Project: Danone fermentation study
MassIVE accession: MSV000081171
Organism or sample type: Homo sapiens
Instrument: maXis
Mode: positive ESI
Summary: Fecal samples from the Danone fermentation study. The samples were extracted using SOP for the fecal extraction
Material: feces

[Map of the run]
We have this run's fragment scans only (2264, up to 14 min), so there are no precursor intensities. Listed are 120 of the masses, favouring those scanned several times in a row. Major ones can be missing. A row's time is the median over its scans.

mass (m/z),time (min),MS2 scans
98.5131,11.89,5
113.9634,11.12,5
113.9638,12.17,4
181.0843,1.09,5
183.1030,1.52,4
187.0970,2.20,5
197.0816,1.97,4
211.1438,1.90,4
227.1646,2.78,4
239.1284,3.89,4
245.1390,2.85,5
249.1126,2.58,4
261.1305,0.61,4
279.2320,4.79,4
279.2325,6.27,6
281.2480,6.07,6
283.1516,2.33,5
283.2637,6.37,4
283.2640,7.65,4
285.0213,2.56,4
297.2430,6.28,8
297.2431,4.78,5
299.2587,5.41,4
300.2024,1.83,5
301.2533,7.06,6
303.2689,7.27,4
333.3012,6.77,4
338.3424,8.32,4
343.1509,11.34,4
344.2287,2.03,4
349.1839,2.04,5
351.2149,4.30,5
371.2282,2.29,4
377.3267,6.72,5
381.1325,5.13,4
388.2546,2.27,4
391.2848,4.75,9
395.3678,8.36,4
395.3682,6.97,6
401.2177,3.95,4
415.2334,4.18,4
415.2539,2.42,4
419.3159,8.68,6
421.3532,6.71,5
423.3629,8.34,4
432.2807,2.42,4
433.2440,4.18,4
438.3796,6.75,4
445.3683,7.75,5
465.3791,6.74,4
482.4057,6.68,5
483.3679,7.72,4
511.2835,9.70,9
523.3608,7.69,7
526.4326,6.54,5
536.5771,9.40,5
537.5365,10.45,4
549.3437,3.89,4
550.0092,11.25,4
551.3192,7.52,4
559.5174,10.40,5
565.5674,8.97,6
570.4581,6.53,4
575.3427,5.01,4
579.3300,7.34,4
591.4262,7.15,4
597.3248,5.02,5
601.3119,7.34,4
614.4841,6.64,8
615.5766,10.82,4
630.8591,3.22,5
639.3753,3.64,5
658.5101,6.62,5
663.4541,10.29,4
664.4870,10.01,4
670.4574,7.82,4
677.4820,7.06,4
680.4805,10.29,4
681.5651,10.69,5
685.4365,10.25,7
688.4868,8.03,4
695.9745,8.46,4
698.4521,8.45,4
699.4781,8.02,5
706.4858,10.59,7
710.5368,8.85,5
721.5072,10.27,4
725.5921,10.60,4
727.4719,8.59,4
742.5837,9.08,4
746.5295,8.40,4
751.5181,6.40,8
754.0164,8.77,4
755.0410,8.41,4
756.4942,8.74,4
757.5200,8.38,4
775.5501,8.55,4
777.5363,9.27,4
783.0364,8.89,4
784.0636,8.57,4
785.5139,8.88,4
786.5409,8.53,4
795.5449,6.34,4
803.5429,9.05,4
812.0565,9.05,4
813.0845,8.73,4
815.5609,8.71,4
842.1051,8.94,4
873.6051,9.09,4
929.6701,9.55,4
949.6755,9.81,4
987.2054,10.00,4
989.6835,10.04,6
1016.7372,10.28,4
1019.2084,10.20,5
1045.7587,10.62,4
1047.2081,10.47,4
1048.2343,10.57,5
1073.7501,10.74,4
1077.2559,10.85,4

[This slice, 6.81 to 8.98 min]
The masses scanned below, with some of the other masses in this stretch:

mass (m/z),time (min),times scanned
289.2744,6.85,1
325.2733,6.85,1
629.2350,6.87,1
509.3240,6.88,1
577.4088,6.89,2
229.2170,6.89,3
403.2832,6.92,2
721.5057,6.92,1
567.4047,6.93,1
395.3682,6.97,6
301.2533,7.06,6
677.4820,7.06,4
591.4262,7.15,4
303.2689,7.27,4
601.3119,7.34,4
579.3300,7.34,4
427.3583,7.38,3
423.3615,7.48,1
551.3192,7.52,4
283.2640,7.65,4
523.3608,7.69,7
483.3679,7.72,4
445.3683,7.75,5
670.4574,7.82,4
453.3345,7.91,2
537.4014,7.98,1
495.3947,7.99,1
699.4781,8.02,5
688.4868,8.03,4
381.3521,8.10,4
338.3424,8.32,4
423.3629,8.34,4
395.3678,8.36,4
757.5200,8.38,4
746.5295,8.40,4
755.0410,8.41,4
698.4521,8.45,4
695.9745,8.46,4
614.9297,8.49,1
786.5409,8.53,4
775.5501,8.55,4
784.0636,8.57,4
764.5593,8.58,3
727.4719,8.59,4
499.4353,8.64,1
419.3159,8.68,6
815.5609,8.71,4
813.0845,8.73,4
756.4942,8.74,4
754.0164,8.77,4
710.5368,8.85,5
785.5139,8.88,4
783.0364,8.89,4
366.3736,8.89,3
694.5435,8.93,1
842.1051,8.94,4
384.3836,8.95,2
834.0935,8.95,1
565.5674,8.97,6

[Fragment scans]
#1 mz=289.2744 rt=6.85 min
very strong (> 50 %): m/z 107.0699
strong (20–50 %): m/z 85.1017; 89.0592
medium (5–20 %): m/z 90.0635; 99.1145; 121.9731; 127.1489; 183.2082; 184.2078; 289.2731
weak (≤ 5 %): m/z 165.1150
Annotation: Ion C17H37O3+, likely [M+H]+ of C17H36O3; structure open. This scan alone may not settle the call. Estimated probability 0.79.
Peaks: 289.2731 = C17H37O3+ precursor; 127.1489 = C9H19+; 107.0699 = C4H11O3+; 85.1017 = C6H13+

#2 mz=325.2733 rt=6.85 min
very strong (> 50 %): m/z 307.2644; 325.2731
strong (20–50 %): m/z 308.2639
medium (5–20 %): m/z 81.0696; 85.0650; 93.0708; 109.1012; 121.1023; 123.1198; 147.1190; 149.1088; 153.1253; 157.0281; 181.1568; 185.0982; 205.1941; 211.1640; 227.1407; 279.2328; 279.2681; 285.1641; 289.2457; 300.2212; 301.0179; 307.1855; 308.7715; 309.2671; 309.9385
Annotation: [M+H]+ of C20H36O3; a weak lead is CC(CCC1C(C)(O)CCC2C(C)(C)CCCC21C)CC(=O)O or something close to it. Estimated probability 0.58.
Candidates for C20H36O3 [M+H]+, with the chance of each: CC(CCC1C(C)(O)CCC2C(C)(C)CCCC21C)CC(=O)O (0.43); CC1(C)CCCC2(C)C1CCC1(C)OC(C)(C(O)CO)CCC12 (0.04); not listed (0.53)
Peaks: 325.2731 = C20H37O3+ precursor; 307.2644 = C20H35O2+; 279.2681 = C19H35O+; 279.2328 = C18H31O2+; 205.1941 = C15H25+; 109.1012 = C8H13+; 93.0708 = C7H9+; 85.0650 = C5H9O+; 81.0696 = C6H9+

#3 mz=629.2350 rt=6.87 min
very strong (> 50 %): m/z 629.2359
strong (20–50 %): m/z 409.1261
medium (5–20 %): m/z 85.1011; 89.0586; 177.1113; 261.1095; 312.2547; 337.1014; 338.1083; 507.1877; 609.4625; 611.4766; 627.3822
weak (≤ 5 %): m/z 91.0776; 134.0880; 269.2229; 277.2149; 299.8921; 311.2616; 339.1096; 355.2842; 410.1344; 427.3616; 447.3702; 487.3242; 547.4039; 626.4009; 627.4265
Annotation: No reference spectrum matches. Formula: undetermined. By mass alone: 89.0586 C4H9O2+, 85.1011 C6H13+.

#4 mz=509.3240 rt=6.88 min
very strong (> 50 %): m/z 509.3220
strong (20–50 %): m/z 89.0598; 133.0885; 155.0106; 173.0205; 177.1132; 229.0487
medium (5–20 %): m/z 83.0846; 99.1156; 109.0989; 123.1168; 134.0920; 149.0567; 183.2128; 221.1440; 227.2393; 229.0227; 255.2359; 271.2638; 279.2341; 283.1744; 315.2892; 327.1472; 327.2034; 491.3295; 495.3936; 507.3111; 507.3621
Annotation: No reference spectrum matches. Formula: undetermined. By mass alone: 123.1168 C9H15+, 89.0598 C4H9O2+, 83.0846 C6H11+.

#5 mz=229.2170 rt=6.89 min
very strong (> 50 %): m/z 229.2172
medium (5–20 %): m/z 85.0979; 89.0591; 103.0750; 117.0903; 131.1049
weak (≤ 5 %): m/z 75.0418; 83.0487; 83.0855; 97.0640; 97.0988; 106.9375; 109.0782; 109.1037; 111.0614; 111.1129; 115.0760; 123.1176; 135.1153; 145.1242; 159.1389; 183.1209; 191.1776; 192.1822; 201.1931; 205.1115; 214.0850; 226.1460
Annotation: Composition C14H29O2+; not identified further. This scan alone may not settle the call.

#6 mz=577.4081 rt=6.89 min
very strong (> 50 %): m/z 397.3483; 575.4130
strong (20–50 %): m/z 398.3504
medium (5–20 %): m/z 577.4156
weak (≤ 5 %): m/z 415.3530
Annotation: Ion formula probably C34H57O7+. This scan alone may not settle the call.

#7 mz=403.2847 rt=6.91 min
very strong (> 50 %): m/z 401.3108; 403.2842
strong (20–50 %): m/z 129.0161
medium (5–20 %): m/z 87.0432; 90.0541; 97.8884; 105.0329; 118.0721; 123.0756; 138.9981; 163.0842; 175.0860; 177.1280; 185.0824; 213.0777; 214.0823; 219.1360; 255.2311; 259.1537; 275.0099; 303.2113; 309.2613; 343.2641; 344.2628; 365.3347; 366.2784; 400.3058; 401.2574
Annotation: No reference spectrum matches. Formula: undetermined. Losses from the precursor: C2H4O2 to 343.2641. By mass alone: 90.0541 C3H8NO2+, 87.0432 C4H7O2+.

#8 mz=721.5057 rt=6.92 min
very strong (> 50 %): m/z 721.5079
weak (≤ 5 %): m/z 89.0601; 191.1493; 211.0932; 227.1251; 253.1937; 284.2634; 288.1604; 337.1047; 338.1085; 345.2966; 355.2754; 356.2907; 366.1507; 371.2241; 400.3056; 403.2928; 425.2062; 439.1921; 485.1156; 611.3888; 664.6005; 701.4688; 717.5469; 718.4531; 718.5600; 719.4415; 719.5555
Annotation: Ion formula probably C36H74NaO12+. Another ion of the same compound would help confirm this.

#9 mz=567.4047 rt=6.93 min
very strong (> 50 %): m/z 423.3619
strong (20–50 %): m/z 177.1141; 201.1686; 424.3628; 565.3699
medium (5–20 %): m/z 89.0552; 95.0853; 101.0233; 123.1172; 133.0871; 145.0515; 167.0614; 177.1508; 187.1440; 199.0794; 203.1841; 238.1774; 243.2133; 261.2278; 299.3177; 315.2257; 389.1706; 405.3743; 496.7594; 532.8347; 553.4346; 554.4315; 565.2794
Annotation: Composition C36H55O5+; not identified further. This scan alone may not settle the call. Some main peaks are unassigned, so the spectrum may be mixed.

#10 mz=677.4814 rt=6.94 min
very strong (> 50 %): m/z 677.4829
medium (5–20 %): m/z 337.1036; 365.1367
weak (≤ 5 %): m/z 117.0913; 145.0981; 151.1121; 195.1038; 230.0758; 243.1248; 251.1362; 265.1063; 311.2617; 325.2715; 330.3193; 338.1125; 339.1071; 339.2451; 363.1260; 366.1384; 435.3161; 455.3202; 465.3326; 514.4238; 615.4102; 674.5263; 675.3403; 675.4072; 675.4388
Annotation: Ion formula probably C34H70NaO11+. Another ion of the same compound would help confirm this.

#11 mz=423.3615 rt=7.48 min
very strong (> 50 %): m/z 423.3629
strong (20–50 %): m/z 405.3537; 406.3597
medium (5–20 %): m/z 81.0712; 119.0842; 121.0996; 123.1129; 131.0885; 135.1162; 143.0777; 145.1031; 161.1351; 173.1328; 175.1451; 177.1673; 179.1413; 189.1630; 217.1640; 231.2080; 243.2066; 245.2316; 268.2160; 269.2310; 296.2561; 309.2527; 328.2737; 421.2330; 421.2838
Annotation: Ion formula probably C30H47O+. Another ion of the same compound would help confirm this.

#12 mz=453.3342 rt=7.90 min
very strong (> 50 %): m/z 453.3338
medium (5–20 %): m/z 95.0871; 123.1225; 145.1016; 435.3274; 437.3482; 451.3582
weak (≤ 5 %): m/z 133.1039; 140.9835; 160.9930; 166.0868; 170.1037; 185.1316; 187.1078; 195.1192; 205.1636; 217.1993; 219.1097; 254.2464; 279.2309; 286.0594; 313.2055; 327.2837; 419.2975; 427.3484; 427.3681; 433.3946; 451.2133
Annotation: Ion formula probably C30H45O3+. This scan alone may not settle the call.

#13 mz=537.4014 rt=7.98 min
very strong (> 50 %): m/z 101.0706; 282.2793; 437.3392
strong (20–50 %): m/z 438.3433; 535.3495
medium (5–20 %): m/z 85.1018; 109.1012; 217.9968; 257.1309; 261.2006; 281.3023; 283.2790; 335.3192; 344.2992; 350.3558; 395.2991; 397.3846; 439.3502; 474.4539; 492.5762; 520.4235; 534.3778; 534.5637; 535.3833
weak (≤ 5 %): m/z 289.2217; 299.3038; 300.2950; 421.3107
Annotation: Ion formula probably C29H53N4O5+. Estimated probability 0.57.
Peaks: 439.3502 = C25H47N2O4+; 395.2991 = C21H39N4O3+; 299.3038 = C18H39N2O+; 289.2217 = C13H29N4O3+; 282.2793 = C18H36NO+; 257.1309 = C20H17+; 109.1012 = C8H13+; 101.0706 = C4H9N2O+; 85.1018 = C6H13+

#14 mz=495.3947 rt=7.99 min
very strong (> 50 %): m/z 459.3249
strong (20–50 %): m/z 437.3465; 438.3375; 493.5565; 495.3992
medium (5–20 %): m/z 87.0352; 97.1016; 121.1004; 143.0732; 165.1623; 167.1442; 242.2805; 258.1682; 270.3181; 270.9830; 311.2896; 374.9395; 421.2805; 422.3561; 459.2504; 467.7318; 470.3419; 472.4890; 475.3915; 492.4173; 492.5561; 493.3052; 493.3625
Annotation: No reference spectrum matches. Formula: undetermined. By mass alone: 121.1004 C9H13+, 97.1016 C7H13+.

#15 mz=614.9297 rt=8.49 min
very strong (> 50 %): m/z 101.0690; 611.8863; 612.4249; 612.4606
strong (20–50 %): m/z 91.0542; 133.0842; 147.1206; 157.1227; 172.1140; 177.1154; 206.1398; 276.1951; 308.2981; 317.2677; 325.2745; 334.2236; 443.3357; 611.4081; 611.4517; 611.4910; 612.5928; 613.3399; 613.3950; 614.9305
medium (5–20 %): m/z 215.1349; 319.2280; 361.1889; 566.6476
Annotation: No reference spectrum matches. Formula: undetermined. By mass alone: 157.1227 C9H17O2+, 91.0542 C7H7+.

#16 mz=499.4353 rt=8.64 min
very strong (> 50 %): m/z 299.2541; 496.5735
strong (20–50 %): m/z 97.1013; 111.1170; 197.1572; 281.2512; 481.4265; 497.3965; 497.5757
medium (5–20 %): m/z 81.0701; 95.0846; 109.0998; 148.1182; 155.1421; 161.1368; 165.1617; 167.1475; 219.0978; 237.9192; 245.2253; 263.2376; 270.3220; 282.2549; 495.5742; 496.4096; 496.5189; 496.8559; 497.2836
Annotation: Ion formula probably C30H59O5+. Some main peaks are unassigned, so the spectrum may be mixed.

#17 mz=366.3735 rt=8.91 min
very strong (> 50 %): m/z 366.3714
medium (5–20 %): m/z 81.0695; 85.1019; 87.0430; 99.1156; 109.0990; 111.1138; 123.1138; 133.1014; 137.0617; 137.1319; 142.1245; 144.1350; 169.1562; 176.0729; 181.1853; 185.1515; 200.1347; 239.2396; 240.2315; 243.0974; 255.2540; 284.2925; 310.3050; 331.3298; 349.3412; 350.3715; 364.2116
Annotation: Composition C24H48NO+; not identified further. This scan alone may not settle the call.

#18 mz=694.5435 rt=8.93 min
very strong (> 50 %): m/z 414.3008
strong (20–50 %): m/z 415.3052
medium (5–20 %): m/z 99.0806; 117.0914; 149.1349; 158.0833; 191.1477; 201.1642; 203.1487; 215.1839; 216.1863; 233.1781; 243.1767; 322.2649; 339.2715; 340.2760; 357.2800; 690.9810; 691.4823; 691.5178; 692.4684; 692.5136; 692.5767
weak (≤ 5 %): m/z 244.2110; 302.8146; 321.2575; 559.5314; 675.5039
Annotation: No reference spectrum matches. Formula: undetermined. By mass alone: 117.0914 C6H13O2+, 99.0806 C6H11O+.

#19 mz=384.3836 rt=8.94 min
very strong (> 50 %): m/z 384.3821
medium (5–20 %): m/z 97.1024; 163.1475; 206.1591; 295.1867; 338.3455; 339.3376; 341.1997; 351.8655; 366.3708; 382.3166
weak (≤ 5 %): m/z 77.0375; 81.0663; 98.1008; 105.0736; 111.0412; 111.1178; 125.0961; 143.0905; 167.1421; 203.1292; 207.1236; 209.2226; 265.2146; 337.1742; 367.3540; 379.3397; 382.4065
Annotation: Composition C24H50NO2+; not identified further.

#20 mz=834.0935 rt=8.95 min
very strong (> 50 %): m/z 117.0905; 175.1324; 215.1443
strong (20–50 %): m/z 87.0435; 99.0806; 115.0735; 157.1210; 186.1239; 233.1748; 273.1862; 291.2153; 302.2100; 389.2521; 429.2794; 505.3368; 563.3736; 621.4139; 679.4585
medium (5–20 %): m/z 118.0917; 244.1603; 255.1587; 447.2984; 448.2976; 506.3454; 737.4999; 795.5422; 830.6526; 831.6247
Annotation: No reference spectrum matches. Formula: undetermined. By mass alone: 99.0806 C6H11O+, 87.0435 C4H7O2+.

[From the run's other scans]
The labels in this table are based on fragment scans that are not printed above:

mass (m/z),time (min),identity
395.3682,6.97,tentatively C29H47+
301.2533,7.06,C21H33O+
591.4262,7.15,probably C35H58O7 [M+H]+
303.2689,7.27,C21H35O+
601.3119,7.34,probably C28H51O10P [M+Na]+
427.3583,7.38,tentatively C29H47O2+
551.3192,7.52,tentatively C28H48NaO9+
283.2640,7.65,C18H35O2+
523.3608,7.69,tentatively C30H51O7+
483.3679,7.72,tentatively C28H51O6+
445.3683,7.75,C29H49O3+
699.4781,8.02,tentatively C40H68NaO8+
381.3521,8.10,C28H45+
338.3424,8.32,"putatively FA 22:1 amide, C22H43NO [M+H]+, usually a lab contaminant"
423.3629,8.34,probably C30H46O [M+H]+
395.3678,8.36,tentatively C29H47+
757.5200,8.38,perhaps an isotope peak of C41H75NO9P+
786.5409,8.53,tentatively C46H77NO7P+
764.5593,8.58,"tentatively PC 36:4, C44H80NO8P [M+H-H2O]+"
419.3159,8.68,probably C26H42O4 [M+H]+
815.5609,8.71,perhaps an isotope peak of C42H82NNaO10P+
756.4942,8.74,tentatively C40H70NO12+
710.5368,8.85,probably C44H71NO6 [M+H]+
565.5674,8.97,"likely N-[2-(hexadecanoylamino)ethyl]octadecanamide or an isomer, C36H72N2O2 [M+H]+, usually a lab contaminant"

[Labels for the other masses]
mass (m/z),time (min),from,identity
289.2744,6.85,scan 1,"probably C17H36O3 [M+H]+, in a PEG-type series, so probably a contaminant"
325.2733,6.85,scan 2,"tentatively CC(CCC1C(C)(O)CCC2C(C)(C)CCCC21C)CC(=O)O or an isomer, C20H36O3 [M+H]+"
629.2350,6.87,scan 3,no label
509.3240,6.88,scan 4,no label
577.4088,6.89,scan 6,tentatively C34H57O7+
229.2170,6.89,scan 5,probably C14H29O2+
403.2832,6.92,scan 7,no label
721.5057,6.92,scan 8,tentatively C36H74NaO12+
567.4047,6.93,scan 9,probably C36H55O5+ (the spectrum may be mixed)
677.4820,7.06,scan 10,tentatively C34H70NaO11+
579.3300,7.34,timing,probably [M+H]+ of the molecule that gives 601.3119 (C28H51O10P)
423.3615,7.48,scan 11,tentatively C30H47O+
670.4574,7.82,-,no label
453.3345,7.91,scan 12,tentatively C30H45O3+
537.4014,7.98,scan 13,tentatively C29H53N4O5+
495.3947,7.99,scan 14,no label
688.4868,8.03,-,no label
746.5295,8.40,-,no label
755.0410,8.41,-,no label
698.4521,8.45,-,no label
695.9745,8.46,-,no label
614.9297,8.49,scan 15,no label
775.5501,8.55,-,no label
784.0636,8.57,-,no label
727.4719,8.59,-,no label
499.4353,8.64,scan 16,tentatively C30H59O5+ (the spectrum may be mixed)
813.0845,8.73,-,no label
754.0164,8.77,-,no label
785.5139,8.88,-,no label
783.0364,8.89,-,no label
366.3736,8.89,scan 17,probably C24H48NO+
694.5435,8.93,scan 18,no label
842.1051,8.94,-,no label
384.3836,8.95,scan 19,probably C24H50NO2+
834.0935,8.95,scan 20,no label

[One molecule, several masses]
- At 7.34 min, 2 masses probably come from one molecule, C28H51O10P: 601.3119 [M+Na]+ and 579.3300 [M+H]+.